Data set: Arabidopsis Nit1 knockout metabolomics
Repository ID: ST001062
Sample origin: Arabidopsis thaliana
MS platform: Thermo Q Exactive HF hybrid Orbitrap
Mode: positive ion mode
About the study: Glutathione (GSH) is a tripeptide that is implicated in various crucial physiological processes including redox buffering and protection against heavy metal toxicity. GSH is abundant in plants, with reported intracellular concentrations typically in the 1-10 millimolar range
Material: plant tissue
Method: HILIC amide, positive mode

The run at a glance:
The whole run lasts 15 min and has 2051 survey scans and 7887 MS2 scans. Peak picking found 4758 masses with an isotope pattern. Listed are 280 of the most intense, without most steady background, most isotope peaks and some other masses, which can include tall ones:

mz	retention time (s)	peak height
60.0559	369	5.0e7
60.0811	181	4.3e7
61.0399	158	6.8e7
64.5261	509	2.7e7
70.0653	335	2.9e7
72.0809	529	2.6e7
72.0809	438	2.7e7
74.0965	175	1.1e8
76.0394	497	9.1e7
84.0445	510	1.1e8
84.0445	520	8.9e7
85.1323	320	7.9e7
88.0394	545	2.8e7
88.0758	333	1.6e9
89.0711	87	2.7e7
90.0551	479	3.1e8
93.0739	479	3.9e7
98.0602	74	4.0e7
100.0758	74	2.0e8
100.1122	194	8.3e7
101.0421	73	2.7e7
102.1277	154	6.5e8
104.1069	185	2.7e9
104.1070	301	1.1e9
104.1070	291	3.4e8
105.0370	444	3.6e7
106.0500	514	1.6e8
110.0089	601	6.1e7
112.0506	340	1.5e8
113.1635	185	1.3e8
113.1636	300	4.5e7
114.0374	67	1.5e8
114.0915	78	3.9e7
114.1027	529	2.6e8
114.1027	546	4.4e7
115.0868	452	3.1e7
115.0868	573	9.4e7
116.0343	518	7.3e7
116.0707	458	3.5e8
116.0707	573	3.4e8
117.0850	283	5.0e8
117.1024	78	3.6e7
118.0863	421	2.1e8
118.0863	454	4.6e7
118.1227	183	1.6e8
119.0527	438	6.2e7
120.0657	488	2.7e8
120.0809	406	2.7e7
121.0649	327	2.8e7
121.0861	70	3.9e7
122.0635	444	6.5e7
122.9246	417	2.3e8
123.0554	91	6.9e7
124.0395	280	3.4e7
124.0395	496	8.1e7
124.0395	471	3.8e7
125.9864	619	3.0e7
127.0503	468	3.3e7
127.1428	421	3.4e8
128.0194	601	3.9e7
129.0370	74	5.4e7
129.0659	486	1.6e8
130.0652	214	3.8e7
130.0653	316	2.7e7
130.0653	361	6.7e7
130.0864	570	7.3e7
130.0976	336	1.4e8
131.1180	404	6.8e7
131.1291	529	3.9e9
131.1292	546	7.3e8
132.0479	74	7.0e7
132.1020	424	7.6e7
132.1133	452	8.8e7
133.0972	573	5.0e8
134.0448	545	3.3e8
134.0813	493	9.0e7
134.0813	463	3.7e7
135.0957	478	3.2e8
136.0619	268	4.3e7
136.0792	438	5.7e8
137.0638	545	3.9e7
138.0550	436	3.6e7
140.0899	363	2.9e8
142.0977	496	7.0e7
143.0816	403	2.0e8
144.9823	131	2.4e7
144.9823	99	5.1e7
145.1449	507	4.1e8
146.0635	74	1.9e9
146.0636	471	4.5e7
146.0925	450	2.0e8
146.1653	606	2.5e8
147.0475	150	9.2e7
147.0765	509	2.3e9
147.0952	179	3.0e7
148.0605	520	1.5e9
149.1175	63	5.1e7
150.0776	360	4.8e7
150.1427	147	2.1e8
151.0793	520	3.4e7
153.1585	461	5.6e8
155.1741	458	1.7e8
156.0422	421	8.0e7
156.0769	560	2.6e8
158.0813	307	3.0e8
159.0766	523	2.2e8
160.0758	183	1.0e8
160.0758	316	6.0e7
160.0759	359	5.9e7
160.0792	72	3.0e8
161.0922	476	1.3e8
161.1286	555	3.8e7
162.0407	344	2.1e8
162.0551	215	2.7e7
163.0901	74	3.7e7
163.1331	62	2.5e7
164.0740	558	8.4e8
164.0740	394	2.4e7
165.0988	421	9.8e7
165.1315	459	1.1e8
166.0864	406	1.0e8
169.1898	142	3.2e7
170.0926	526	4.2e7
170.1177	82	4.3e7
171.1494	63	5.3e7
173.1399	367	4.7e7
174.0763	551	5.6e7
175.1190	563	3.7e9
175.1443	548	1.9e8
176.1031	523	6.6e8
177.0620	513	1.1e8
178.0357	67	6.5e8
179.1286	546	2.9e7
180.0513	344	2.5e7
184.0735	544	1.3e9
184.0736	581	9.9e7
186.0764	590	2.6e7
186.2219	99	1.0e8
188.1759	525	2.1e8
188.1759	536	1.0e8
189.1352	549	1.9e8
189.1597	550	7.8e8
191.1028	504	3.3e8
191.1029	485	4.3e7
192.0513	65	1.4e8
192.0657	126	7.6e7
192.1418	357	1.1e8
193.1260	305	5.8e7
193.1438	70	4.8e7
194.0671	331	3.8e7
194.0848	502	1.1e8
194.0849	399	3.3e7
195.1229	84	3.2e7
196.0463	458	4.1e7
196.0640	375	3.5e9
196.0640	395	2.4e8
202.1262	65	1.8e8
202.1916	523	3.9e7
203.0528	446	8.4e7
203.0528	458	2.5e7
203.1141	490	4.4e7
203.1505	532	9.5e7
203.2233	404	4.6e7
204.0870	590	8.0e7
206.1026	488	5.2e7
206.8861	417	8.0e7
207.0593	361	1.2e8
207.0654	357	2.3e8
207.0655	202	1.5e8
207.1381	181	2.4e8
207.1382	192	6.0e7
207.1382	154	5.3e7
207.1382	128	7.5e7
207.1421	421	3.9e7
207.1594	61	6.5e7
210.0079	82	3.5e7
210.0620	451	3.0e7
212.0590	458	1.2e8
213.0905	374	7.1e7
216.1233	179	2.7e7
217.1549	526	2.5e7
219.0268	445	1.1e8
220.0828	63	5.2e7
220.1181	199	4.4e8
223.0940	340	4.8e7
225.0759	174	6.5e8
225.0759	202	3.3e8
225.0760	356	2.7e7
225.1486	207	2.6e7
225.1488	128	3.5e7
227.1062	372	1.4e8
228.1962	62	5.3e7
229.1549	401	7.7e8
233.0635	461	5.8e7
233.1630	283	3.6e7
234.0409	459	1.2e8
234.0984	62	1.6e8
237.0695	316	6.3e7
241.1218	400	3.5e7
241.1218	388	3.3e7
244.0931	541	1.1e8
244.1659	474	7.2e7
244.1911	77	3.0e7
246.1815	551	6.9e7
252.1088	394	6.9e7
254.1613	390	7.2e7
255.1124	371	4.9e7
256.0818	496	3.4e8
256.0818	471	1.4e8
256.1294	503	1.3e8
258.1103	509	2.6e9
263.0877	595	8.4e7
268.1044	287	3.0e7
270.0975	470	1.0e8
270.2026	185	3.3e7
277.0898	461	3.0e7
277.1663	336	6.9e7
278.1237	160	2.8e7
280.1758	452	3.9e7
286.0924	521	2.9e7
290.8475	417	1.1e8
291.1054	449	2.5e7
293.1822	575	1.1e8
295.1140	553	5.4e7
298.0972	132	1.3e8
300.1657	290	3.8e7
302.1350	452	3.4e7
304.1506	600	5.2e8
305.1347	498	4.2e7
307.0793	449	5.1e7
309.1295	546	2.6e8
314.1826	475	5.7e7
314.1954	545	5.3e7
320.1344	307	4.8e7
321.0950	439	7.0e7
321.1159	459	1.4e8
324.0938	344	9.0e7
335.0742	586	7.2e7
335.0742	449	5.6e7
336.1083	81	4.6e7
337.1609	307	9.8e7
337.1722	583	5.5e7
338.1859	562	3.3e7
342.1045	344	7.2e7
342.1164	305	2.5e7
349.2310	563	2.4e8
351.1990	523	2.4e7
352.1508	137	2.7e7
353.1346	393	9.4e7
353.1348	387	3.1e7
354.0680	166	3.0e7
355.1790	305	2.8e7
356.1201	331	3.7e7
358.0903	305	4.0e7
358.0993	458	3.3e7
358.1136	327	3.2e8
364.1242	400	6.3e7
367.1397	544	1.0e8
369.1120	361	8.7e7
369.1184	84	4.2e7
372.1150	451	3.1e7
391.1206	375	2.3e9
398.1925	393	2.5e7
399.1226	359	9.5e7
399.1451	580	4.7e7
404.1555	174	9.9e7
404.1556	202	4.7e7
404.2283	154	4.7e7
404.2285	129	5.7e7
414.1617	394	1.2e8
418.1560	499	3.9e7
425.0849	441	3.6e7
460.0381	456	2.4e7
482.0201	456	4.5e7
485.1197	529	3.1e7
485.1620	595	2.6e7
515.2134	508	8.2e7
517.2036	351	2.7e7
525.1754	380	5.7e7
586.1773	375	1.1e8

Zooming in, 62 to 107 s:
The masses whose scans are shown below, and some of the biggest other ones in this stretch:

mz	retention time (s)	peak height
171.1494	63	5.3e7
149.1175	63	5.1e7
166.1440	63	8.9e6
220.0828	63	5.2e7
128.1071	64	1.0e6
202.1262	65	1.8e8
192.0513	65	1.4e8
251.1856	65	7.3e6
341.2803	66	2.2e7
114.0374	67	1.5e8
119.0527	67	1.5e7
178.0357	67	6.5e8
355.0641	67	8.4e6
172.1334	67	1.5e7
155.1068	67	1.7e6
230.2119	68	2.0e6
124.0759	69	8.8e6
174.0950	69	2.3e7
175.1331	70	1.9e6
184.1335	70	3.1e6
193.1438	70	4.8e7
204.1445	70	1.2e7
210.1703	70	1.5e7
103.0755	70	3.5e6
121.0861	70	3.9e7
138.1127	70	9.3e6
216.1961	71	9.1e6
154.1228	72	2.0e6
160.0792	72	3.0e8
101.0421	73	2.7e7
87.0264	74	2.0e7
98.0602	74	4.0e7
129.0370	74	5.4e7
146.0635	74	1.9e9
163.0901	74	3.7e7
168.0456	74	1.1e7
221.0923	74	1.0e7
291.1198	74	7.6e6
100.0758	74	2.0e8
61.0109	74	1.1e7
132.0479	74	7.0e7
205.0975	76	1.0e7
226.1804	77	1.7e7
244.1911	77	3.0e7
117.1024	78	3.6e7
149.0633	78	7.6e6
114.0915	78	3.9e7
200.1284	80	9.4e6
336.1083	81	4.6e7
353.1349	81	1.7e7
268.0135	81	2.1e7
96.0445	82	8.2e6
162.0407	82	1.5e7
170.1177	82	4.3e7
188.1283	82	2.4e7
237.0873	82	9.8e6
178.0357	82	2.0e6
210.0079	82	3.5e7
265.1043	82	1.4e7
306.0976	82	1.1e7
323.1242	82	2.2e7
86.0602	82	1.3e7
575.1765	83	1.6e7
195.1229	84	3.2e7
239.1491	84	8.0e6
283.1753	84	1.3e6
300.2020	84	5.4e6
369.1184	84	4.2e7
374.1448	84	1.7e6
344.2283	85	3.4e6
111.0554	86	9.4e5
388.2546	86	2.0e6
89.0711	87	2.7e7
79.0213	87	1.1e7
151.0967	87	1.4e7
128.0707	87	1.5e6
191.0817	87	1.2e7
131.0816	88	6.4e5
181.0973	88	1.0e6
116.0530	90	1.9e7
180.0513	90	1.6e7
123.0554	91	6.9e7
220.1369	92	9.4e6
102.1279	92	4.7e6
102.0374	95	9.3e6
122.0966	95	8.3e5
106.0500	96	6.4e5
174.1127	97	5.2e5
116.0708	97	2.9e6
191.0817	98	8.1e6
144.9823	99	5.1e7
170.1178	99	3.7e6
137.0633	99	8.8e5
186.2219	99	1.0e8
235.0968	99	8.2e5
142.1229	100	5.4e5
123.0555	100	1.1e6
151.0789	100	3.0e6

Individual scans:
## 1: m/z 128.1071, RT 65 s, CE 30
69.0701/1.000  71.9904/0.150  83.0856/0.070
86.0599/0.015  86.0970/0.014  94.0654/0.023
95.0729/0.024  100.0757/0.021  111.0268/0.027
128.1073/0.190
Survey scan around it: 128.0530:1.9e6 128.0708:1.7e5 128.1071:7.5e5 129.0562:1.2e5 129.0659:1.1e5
The ion is C7H14NO+.
Annotated peaks: m/z 69.0701 C5H9+ | m/z 83.0856 C6H11+ | m/z 128.1073 precursor

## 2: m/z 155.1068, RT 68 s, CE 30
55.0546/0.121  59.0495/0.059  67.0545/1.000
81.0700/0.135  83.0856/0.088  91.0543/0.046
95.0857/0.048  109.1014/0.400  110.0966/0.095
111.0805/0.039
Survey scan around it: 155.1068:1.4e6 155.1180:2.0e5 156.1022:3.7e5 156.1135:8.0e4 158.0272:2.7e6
The ion is C9H15O2+.
Annotated peaks: m/z 55.0546 C4H7+ | m/z 59.0495 C3H7O+ | m/z 67.0545 C5H7+ | m/z 81.0700 C6H9+ | m/z 83.0856 C6H11+ | m/z 91.0543 C7H7+ | m/z 95.0857 C7H11+ | m/z 109.1014 C8H13+

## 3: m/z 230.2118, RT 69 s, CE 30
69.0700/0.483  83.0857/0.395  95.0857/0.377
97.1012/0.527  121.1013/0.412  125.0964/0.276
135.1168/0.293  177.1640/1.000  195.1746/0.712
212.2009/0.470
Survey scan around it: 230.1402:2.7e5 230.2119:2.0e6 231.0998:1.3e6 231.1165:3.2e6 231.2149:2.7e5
The ion is C13H28NO2+. Likely class: Fatty Acyls.
Annotated peaks: m/z 69.0700 C5H9+ | m/z 83.0857 C6H11+ | m/z 95.0857 C7H11+ | m/z 97.1012 C7H13+ | m/z 121.1013 C9H13+ | m/z 125.0964 C8H13O+ | m/z 135.1168 C10H15+ | m/z 177.1640 C13H21+ | m/z 195.1746 C13H23O+ | m/z 212.2009 C13H26NO+

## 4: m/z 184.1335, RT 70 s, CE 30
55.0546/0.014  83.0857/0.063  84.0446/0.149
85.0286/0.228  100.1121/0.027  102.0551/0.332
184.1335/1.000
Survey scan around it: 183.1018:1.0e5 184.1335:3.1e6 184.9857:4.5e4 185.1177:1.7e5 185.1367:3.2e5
The ion is C10H18NO2+.
Annotated peaks: m/z 55.0546 C4H7+ | m/z 83.0857 C6H11+ | m/z 84.0446 C4H6NO+ | m/z 85.0286 C4H5O2+ | m/z 100.1121 C6H14N+ | m/z 102.0551 C4H8NO2+ | m/z 184.1335 precursor

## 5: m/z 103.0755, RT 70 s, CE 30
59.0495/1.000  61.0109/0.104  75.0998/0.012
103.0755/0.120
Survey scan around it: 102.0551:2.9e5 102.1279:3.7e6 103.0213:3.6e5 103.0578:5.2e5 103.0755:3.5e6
The ion is C5H11O2+.
Possible structures (probability): 0.17 2,4-Dimethyl-1,3-dioxolane, CC1COC(C)O1 as [M+H]+ | 0.04 2,2-dimethyl-1,3-dioxolane, CC1(C)OCCO1 as [M+H]+ | 0.03 2-(2-Methoxyethoxy)ethanol, COCCOCCO as [M+H-H2O]+ | 0.76 something else
Annotated peaks: m/z 59.0495 C3H7O+ | m/z 103.0755 precursor

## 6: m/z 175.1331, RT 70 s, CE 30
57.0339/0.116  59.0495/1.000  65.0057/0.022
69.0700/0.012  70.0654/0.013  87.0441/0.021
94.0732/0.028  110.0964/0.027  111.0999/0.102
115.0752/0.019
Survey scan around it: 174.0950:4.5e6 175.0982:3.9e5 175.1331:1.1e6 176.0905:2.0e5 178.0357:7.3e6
C9H19O3+; most likely C9H18O3 as [M+H]+. No structure assigned.
Annotated peaks: m/z 57.0339 C3H5O+ | m/z 59.0495 C3H7O+

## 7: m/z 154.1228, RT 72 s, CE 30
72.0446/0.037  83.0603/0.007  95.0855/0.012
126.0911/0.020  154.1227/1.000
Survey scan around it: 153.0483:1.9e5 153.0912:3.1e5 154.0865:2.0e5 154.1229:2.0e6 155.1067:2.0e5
The ion is C9H16NO+.
Annotated peaks: m/z 72.0446 C3H6NO+ | m/z 95.0855 C7H11+ | m/z 126.0911 C7H12NO+ | m/z 154.1227 precursor

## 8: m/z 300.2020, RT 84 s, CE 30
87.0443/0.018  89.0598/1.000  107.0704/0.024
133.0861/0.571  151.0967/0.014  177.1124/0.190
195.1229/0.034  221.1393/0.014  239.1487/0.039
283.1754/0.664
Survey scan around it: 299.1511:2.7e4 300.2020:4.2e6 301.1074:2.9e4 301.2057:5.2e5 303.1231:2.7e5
Hexaethylene glycol, OCCOCCOCCOCCOCCOCCO; C12H26O7, [M+NH4]+. No standard was run.
Possible structures for C12H26O7 [M+NH4]+ (probability): 0.95 Hexaethylene glycol, OCCOCCOCCOCCOCCOCCO | 0.05 something else
Annotated peaks: m/z 89.0598 C4H9O2+ (piece *CCOCCO) | m/z 133.0861 C6H13O3+ (piece *CCOCCOCCO) | m/z 283.1754 C12H27O7+

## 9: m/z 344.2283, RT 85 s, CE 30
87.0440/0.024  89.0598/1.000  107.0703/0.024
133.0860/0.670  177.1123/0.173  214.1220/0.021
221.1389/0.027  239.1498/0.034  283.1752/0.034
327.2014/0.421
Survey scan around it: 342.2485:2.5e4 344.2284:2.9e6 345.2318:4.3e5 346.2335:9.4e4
heptaethylene glycol, OCCOCCOCCOCCOCCOCCOCCO; C14H30O8, [M+NH4]+. No standard was run.
Possible structures for C14H30O8 [M+NH4]+ (probability): 0.96 heptaethylene glycol, OCCOCCOCCOCCOCCOCCOCCO | 0.04 something else
Annotated peaks: m/z 89.0598 C4H9O2+ (piece *CCOCCO) | m/z 133.0860 C6H13O3+ (piece *CCOCCOCCO) | m/z 177.1123 C8H17O4+ (piece *CCOCCOCCOCCO) | m/z 327.2014 C14H31O8+

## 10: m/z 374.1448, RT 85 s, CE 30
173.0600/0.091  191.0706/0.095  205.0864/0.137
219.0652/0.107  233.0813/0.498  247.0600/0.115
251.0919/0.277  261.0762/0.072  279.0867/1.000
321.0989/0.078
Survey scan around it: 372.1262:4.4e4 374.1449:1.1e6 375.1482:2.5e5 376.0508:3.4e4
C16H24NO9+; most likely C16H20O9 as [M+NH4]+. No structure assigned.
Annotated peaks: m/z 173.0600 C11H9O2+ | m/z 191.0706 C11H11O3+ | m/z 205.0864 C12H13O3+ | m/z 233.0813 C13H13O4+ | m/z 247.0600 C13H11O5+ | m/z 251.0919 C13H15O5+ | m/z 261.0762 C14H13O5+ | m/z 279.0867 C14H15O6+

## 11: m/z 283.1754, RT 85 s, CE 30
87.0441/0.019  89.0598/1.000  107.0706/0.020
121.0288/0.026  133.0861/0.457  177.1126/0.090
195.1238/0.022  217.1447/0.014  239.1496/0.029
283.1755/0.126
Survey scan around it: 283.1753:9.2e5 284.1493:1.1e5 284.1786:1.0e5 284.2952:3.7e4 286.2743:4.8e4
Comes out with scan 8, and together they fit one molecule, C12H26O7, as [M+NH4]+ there and [M+H]+ here. Level 2: Hexaethylene glycol | C12H26O7 | [M+H]+ | OCCOCCOCCOCCOCCOCCO. Compound class: Organooxygen compounds.
Annotated peaks: m/z 87.0441 C4H7O2+ | m/z 89.0598 C4H9O2+ (piece *CCOCCO) | m/z 133.0861 C6H13O3+ (piece *CCOCCOCCO) | m/z 177.1126 C8H17O4+ (piece *CCOCCOCCOCCO) | m/z 195.1238 C8H19O5+ (piece *OCCOCCOCCOCCO) | m/z 239.1496 C10H23O6+ | m/z 283.1755 precursor

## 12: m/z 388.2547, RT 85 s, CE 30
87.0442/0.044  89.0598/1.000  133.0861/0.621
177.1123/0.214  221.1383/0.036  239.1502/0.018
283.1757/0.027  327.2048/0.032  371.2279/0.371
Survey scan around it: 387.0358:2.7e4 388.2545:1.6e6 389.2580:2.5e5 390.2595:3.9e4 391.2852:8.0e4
Octaethylene glycol, OCCOCCOCCOCCOCCOCCOCCOCCO; C16H34O9, [M+NH4]+. No standard was run. Likely class: Organooxygen compounds.
Possible structures for C16H34O9 [M+NH4]+ (probability): 0.92 Octaethylene glycol, OCCOCCOCCOCCOCCOCCOCCOCCO | 0.08 something else
Annotated peaks: m/z 87.0442 C4H7O2+ | m/z 89.0598 C4H9O2+ (piece *CCOCCO) | m/z 133.0861 C6H13O3+ (piece *CCOCCOCCO) | m/z 177.1123 C8H17O4+ (piece *CCOCCOCCOCCO) | m/z 371.2279 C16H35O9+

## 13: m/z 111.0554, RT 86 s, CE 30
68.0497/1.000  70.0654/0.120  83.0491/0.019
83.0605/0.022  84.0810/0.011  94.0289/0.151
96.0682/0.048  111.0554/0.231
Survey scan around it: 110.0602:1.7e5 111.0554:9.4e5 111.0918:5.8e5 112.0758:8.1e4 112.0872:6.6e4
C5H7N2O+; most likely C5H6N2O as [M+H]+. No structure assigned.
Possible structures for C5H6N2O [M+H]+ (probability): 0.09 2,4-diazabicyclo[3.2.0]hept-6-en-3-one, O=C1NC2C=CC2N1 | 0.07 1H-Pyrrole-2-carboxamide, NC(=O)c1ccc[nH]1 | 0.06 1,3-dihydro-1,3-diazepin-2-one, O=C1NC=CC=CN1 | 0.05 pyrrole-1-carboxamide, NC(=O)n1cccc1 | 0.05 4-methylidene-1H-pyrimidin-2-one, C=C1C=CNC(=O)N1 | 0.68 something else
Annotated peaks: m/z 68.0497 C4H6N+ | m/z 94.0289 C5H4NO+ | m/z 111.0554 precursor

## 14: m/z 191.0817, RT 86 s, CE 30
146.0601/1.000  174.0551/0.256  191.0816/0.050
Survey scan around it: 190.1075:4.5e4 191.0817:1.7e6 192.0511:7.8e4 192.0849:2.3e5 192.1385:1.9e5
The ion is C10H11N2O2+. Likely class: Indoles and derivatives.
Annotated peaks: m/z 146.0601 C9H8NO+ | m/z 174.0551 C10H8NO2+ | m/z 191.0816 precursor

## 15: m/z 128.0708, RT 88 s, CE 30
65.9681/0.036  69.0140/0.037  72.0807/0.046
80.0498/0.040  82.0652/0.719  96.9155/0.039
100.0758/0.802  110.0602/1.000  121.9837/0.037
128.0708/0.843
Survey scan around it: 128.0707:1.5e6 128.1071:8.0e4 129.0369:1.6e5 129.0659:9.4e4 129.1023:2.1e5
The ion is C6H10NO2+.
Annotated peaks: m/z 72.0807 C4H10N+ | m/z 82.0652 C5H8N+ | m/z 100.0758 C5H10NO+ | m/z 110.0602 C6H8NO+ | m/z 128.0708 precursor

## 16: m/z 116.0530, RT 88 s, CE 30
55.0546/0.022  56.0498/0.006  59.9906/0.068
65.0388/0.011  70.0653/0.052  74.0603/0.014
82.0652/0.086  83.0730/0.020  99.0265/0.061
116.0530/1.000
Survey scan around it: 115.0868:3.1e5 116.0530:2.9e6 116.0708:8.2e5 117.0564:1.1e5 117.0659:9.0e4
The ion is C5H10NS+.
Annotated peaks: m/z 55.0546 C4H7+ | m/z 56.0498 C3H6N+ | m/z 59.9906 CH2NS+ | m/z 65.0388 C5H5+ | m/z 70.0653 C4H8N+ | m/z 82.0652 C5H8N+ | m/z 99.0265 C5H7S+ | m/z 116.0530 precursor

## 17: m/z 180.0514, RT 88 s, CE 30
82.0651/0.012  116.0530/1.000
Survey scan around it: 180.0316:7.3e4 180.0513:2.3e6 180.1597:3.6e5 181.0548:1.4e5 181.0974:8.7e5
C6H14NOS2+; most likely C6H13NOS2 as [M+H]+. No structure assigned.
Annotated peaks: m/z 116.0530 C5H10NS+

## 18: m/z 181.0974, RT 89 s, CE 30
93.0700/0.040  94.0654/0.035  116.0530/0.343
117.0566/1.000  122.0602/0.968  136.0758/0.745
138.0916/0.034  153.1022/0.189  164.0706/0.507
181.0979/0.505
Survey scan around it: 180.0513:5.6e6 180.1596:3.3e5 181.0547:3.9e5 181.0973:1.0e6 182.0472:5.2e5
The ion is C9H13N2O2+.
Annotated peaks: m/z 117.0566 C8H7N+• | m/z 122.0602 C7H8NO+ | m/z 136.0758 C8H10NO+ | m/z 153.1022 C8H13N2O+ | m/z 164.0706 C9H10NO2+ | m/z 181.0979 precursor

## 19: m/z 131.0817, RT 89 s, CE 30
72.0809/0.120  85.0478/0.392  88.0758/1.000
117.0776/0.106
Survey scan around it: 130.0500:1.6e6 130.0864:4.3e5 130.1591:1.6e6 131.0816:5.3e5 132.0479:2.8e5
The ion is C5H11N2O2+.
Annotated peaks: m/z 72.0809 C4H10N+ | m/z 88.0758 C4H10NO+

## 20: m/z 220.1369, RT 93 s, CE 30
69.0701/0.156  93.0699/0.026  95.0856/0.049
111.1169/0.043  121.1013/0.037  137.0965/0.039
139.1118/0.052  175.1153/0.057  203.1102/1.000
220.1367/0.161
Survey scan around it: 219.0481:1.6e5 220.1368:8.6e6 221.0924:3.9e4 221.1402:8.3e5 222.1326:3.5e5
The ion is C10H22NO2S+.
Annotated peaks: m/z 69.0701 C5H9+ | m/z 95.0856 C7H11+ | m/z 111.1169 C8H15+ | m/z 139.1118 C9H15O+ | m/z 175.1153 C9H19OS+ | m/z 203.1102 C10H19O2S+ | m/z 220.1367 precursor

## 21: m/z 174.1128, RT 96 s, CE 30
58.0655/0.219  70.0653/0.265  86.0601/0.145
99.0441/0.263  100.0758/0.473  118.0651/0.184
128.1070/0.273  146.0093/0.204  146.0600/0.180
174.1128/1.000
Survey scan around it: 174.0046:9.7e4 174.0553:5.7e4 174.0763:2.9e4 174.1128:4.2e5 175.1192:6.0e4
C8H16NO3+; most likely C8H15NO3 as [M+H]+. No structure assigned.
Annotated peaks: m/z 58.0655 C3H8N+ | m/z 70.0653 C4H8N+ | m/z 86.0601 C4H8NO+ | m/z 99.0441 C5H7O2+ | m/z 100.0758 C5H10NO+ | m/z 128.1070 C7H14NO+ | m/z 174.1128 precursor

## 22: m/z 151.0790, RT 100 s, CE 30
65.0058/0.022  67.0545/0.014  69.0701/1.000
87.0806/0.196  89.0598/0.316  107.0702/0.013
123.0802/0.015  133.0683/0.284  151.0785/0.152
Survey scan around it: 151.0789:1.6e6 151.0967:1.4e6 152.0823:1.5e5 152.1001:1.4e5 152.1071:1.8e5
C6H15O2S+; most likely C6H14O2S as [M+H]+. No structure assigned.
Possible structures for C6H14O2S [M+H]+ (probability): 0.19 5-methylsulfinylpentan-1-ol, CS(=O)CCCCCO | 0.07 2-methyl-4-methylsulfinylbutan-2-ol, CS(=O)CCC(C)(C)O | 0.03 CC(O)CCC[S+](C)[O-] (in silico) | 0.03 CCCC(O)C[S+](C)[O-] (in silico) | 0.68 something else
Annotated peaks: m/z 69.0701 C5H9+ | m/z 87.0806 C5H11O+ | m/z 89.0598 C4H9O2+ | m/z 133.0683 C6H13OS+ | m/z 151.0785 precursor

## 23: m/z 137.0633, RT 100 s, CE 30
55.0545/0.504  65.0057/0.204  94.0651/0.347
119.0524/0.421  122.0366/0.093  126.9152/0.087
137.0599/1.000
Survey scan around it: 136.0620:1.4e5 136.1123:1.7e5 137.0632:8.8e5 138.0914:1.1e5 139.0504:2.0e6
C5H13O2S+; most likely C5H12O2S as [M+H]+. No structure assigned.
Annotated peaks: m/z 55.0545 C4H7+ | m/z 65.0057 CH5OS+ | m/z 119.0524 C5H11OS+

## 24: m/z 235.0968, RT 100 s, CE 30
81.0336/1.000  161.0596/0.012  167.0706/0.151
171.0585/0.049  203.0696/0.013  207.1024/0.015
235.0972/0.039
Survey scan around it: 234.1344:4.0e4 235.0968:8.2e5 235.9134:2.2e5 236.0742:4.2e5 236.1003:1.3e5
The ion is C13H15O4+.
Annotated peaks: m/z 81.0336 C5H5O+ | m/z 167.0706 C9H11O3+ | m/z 235.0972 precursor

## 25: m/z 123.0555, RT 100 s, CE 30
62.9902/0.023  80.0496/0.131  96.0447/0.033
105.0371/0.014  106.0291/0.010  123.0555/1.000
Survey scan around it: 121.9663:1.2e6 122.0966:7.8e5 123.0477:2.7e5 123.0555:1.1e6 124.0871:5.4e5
C6H7N2O+; most likely C6H6N2O as [M+H]+. No structure assigned.
Possible structures for C6H6N2O [M+H]+ (probability): 0.48 Nicotinamide, NC(=O)c1cccnc1 | 0.14 Isonicotinamide, NC(=O)c1ccncc1 | 0.38 something else
Annotated peaks: m/z 80.0496 C5H6N+ | m/z 96.0447 C5H6NO+ | m/z 106.0291 C6H4NO+ | m/z 123.0555 precursor

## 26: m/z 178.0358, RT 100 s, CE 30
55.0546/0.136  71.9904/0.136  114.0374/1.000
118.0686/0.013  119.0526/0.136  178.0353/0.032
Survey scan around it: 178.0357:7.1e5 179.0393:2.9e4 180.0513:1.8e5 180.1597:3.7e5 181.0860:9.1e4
Level 2: sulforaphane | C6H11NOS2 | [M+H]+ | CS(=O)CCCCN=C=S Regioisomers cannot be ruled out by MS2.
Annotated peaks: m/z 55.0546 C4H7+ | m/z 71.9904 C2H2NS+ | m/z 114.0374 C5H8NS+ (piece *CCCCN=C=S) | m/z 118.0686 C5H12NS+ | m/z 119.0526 C5H11OS+ (piece *CCCCS(C)=O) | m/z 178.0353 precursor

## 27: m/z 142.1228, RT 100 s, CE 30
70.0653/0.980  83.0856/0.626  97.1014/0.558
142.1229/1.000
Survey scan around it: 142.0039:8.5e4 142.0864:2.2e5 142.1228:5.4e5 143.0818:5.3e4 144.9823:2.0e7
The ion is C8H16NO+.
Annotated peaks: m/z 70.0653 C4H8N+ | m/z 83.0856 C6H11+ | m/z 97.1014 C7H13+ | m/z 142.1229 precursor

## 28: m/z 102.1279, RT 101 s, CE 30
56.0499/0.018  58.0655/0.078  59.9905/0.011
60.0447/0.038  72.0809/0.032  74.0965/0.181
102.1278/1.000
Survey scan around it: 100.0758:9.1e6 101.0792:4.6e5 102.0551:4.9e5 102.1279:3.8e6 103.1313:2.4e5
C6H16N+; most likely C6H15N as [M+H]+. No structure assigned.
Possible structures for C6H15N [M+H]+ (probability): 0.45 Triethylamine, CCN(CC)CC | 0.55 something else
Annotated peaks: m/z 58.0655 C3H8N+ | m/z 72.0809 C4H10N+ | m/z 74.0965 C4H12N+ | m/z 102.1278 precursor

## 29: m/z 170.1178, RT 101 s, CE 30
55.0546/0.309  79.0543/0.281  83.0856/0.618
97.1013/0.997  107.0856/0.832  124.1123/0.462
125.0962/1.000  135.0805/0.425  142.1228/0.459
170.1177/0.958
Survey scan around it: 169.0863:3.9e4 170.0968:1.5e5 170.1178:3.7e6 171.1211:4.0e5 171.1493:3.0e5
The ion is C9H16NO2+. Possibly formed in the source.
Annotated peaks: m/z 55.0546 C4H7+ | m/z 79.0543 C6H7+ | m/z 83.0856 C6H11+ | m/z 97.1013 C7H13+ | m/z 107.0856 C8H11+ | m/z 124.1123 C8H14N+ | m/z 125.0962 C8H13O+ | m/z 135.0805 C9H11O+ | m/z 142.1228 C8H16NO+ | m/z 170.1177 precursor

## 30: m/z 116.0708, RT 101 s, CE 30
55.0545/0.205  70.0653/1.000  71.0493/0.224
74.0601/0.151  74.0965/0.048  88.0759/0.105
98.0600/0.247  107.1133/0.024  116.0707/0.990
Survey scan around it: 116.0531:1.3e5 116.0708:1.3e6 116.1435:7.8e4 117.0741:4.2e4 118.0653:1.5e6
C5H10NO2+; most likely C5H9NO2 as [M+H]+. No structure assigned.
Possible structures for C5H9NO2 [M+H]+ (probability): 0.10 3-hydroxypiperidin-2-one, O=C1NCCCC1O | 0.03 1-hydroxy-3-methylpyrrolidin-2-one, CC1CCN(O)C1=O | 0.87 something else
Annotated peaks: m/z 55.0545 C4H7+ | m/z 70.0653 C4H8N+ | m/z 71.0493 C4H7O+ | m/z 74.0601 C3H8NO+ | m/z 88.0759 C4H10NO+ | m/z 98.0600 C5H8NO+ | m/z 116.0707 precursor

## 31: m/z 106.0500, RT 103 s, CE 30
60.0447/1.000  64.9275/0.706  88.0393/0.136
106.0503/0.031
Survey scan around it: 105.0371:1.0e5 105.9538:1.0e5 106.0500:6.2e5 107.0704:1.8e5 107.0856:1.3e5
C3H8NO3+; most likely C3H7NO3 as [M+H]+. No structure assigned. Likely class: Carboxylic acids and derivatives.
Possible structures for C3H7NO3 [M+H]+ (probability): 0.41 SERINE, NC(CO)C(=O)O | 0.59 something else
Annotated peaks: m/z 60.0447 C2H6NO+ | m/z 88.0393 C3H6NO2+ | m/z 106.0503 precursor

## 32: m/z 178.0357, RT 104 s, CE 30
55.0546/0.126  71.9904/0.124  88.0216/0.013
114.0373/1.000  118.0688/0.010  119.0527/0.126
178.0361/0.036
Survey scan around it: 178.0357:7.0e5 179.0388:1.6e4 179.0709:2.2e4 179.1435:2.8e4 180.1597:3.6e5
sulforaphane, C6H11NOS2, [M+H]+, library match (level 2). SMILES CS(=O)CCCCN=C=S.
Annotated peaks: m/z 55.0546 C4H7+ | m/z 71.9904 C2H2NS+ | m/z 114.0373 C5H8NS+ (piece *CCCCN=C=S) | m/z 118.0688 C5H12NS+ | m/z 119.0527 C5H11OS+ (piece *CCCCS(C)=O) | m/z 178.0361 precursor

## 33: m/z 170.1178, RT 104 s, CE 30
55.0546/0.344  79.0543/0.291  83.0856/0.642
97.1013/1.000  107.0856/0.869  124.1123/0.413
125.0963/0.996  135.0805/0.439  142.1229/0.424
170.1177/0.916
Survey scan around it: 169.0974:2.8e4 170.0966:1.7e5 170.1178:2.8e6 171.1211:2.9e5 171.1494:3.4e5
The ion is C9H16NO2+.
Annotated peaks: m/z 55.0546 C4H7+ | m/z 79.0543 C6H7+ | m/z 83.0856 C6H11+ | m/z 97.1013 C7H13+ | m/z 107.0856 C8H11+ | m/z 124.1123 C8H14N+ | m/z 125.0963 C8H13O+ | m/z 135.0805 C9H11O+ | m/z 142.1229 C8H16NO+ | m/z 170.1177 precursor

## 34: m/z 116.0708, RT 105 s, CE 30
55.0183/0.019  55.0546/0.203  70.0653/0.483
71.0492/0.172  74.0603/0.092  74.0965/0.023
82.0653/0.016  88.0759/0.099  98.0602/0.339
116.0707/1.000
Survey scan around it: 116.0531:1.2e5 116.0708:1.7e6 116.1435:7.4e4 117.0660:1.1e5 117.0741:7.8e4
C5H10NO2+; most likely C5H9NO2 as [M+H]+. No structure assigned.
Possible structures for C5H9NO2 [M+H]+ (probability): 0.10 3-hydroxypiperidin-2-one, O=C1NCCCC1O | 0.03 1-hydroxy-3-methylpyrrolidin-2-one, CC1CCN(O)C1=O | 0.87 something else
Annotated peaks: m/z 55.0183 C3H3O+ | m/z 55.0546 C4H7+ | m/z 70.0653 C4H8N+ | m/z 71.0492 C4H7O+ | m/z 74.0603 C3H8NO+ | m/z 88.0759 C4H10NO+ | m/z 98.0602 C5H8NO+ | m/z 116.0707 precursor

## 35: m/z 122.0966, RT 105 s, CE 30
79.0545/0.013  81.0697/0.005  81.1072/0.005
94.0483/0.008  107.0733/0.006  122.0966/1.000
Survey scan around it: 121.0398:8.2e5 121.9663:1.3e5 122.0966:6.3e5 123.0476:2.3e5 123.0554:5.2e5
The ion is C8H12N+.
Annotated peaks: m/z 79.0545 C6H7+ | m/z 81.0697 C6H9+ | m/z 107.0733 C7H9N+• | m/z 122.0966 precursor

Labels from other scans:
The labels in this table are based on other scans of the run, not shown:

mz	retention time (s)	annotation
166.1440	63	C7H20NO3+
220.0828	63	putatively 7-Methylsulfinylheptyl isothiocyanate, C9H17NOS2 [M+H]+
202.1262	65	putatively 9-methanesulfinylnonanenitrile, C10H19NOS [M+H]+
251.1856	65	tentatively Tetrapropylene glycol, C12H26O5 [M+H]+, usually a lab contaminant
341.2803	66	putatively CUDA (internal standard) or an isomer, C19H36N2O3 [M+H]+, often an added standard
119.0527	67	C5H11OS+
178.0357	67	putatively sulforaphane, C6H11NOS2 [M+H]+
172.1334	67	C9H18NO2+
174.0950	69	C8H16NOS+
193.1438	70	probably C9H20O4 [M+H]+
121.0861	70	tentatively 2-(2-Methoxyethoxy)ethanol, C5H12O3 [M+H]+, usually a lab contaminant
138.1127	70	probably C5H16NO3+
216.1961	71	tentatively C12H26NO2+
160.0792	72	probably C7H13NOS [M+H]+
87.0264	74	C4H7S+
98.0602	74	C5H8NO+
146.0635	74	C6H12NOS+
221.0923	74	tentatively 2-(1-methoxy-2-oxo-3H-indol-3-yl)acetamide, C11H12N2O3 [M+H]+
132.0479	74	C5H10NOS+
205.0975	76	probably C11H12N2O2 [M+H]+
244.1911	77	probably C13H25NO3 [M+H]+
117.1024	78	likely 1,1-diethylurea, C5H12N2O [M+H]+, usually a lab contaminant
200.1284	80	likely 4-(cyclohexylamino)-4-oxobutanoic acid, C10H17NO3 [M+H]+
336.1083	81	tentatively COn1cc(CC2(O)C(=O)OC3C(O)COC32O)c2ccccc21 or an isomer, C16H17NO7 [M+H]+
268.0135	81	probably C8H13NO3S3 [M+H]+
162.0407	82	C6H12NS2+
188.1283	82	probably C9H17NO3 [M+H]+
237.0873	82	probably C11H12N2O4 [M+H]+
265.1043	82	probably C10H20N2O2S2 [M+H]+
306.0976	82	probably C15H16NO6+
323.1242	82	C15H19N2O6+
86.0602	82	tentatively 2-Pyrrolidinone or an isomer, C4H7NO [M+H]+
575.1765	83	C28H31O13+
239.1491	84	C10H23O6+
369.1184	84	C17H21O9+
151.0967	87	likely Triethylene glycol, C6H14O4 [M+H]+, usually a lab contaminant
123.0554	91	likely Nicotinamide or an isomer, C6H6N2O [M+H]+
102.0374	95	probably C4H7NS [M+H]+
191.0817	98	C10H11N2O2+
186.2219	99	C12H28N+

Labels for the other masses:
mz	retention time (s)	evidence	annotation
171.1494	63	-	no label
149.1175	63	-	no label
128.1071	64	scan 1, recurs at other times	C7H14NO+ (perhaps background, or a peak's tail)
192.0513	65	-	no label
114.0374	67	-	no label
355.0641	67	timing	probably [2M+H]+ of the molecule that gives 178.0357 (putatively sulforaphane)
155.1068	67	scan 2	C9H15O2+
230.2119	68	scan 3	C13H28NO2+
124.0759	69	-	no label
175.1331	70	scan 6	probably C9H18O3 [M+H]+
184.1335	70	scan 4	C10H18NO2+
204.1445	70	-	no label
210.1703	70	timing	probably [M+NH4]+ of the molecule that gives 193.1438 (C9H20O4)
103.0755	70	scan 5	C5H11O2+
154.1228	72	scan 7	C9H16NO+
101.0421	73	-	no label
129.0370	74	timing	probably [M+H-NH3]+ of the molecule that gives 146.0635 (C6H11NOS)
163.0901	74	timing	probably [M+NH4]+ of the molecule that gives 146.0635 (C6H11NOS)
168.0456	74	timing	probably [M+Na]+ of the molecule that gives 146.0635 (C6H11NOS)
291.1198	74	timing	probably [2M+H]+ of the molecule that gives 146.0635 (C6H11NOS)
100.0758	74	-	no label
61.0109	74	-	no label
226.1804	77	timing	probably [M+H-H2O]+ of the molecule that gives 244.1911 (C13H25NO3)
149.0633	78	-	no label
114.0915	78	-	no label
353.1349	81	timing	probably [M+NH4]+ of the molecule that gives 336.1083 (tentatively COn1cc(CC2(O)C(=O)OC3C(O)COC32O)c2ccccc21 or an isomer)
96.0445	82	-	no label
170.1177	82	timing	probably [M+H-H2O]+ of the molecule that gives 188.1283 (C9H17NO3)
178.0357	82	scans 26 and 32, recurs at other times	putatively sulforaphane, C6H11NOS2 [M+H]+ (perhaps background, or a peak's tail)
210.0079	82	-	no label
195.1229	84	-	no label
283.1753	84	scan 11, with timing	probably [M+H]+ of the molecule that gives 300.2020 (Hexaethylene glycol), usually a lab contaminant
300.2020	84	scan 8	Hexaethylene glycol, C12H26O7 [M+NH4]+, usually a lab contaminant
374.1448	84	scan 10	probably C16H20O9 [M+NH4]+
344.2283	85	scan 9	heptaethylene glycol, C14H30O8 [M+NH4]+, usually a lab contaminant
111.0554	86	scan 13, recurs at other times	probably C5H6N2O [M+H]+ (perhaps background, or a peak's tail)
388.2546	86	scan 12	Octaethylene glycol, C16H34O9 [M+NH4]+, usually a lab contaminant
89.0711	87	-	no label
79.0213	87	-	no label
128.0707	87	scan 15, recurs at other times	C6H10NO2+ (perhaps background, or a peak's tail)
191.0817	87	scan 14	C10H11N2O2+
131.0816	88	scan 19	C5H11N2O2+
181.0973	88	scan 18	C9H13N2O2+
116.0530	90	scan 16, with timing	C5H10NS+, probably an in-source fragment of the molecule that gives 180.0513 (C6H13NOS2)
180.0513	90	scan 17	probably C6H13NOS2 [M+H]+
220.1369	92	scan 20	C10H22NO2S+
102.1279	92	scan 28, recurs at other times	probably C6H15N [M+H]+ (perhaps background, or a peak's tail)
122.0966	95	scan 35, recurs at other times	C8H12N+ (perhaps background, or a peak's tail)
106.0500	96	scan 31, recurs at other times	probably C3H7NO3 [M+H]+ (perhaps background, or a peak's tail)
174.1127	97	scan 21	probably C8H15NO3 [M+H]+
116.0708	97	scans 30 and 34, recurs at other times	probably C5H9NO2 [M+H]+ (perhaps background, or a peak's tail)
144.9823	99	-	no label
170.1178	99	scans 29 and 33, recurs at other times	C9H16NO2+ (perhaps background, or a peak's tail)
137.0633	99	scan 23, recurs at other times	probably C5H12O2S [M+H]+ (perhaps background, or a peak's tail)
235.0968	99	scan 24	C13H15O4+
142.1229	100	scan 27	C8H16NO+
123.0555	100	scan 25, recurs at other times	probably C6H6N2O [M+H]+ (perhaps background, or a peak's tail)
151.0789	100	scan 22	probably C6H14O2S [M+H]+

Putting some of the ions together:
- At 67 s, 2 masses probably come from one molecule, putatively sulforaphane (C6H11NOS2): 178.0357 [M+H]+ and 355.0641 [2M+H]+.
- At 70 s, 2 masses probably come from one molecule, C9H20O4: 193.1438 [M+H]+ and 210.1703 [M+NH4]+.
- At 74 s, 5 masses probably come from one molecule, C6H11NOS: 146.0635 [M+H]+, 168.0456 [M+Na]+, 163.0901 [M+NH4]+, 291.1198 [2M+H]+ and 129.0370 [M+H-NH3]+.
- At 77 s, 2 masses probably come from one molecule, C13H25NO3: 244.1911 [M+H]+ and 226.1804 [M+H-H2O]+.
- At 81 s, 2 masses probably come from one molecule, tentatively COn1cc(CC2(O)C(=O)OC3C(O)COC32O)c2ccccc21 or an isomer (C16H17NO7): 336.1083 [M+H]+ and 353.1349 [M+NH4]+.
- At 82 s, 2 masses probably come from one molecule, C9H17NO3: 188.1283 [M+H]+ and 170.1177 [M+H-H2O]+.
- At 84 s, 2 masses probably come from one molecule, Hexaethylene glycol (C12H26O7), usually a lab contaminant: 300.2020 [M+NH4]+ and 283.1753 [M+H]+.
- At 90 s, 2 masses probably come from one molecule, C6H13NOS2: 180.0513 [M+H]+ and 116.0530 fragment.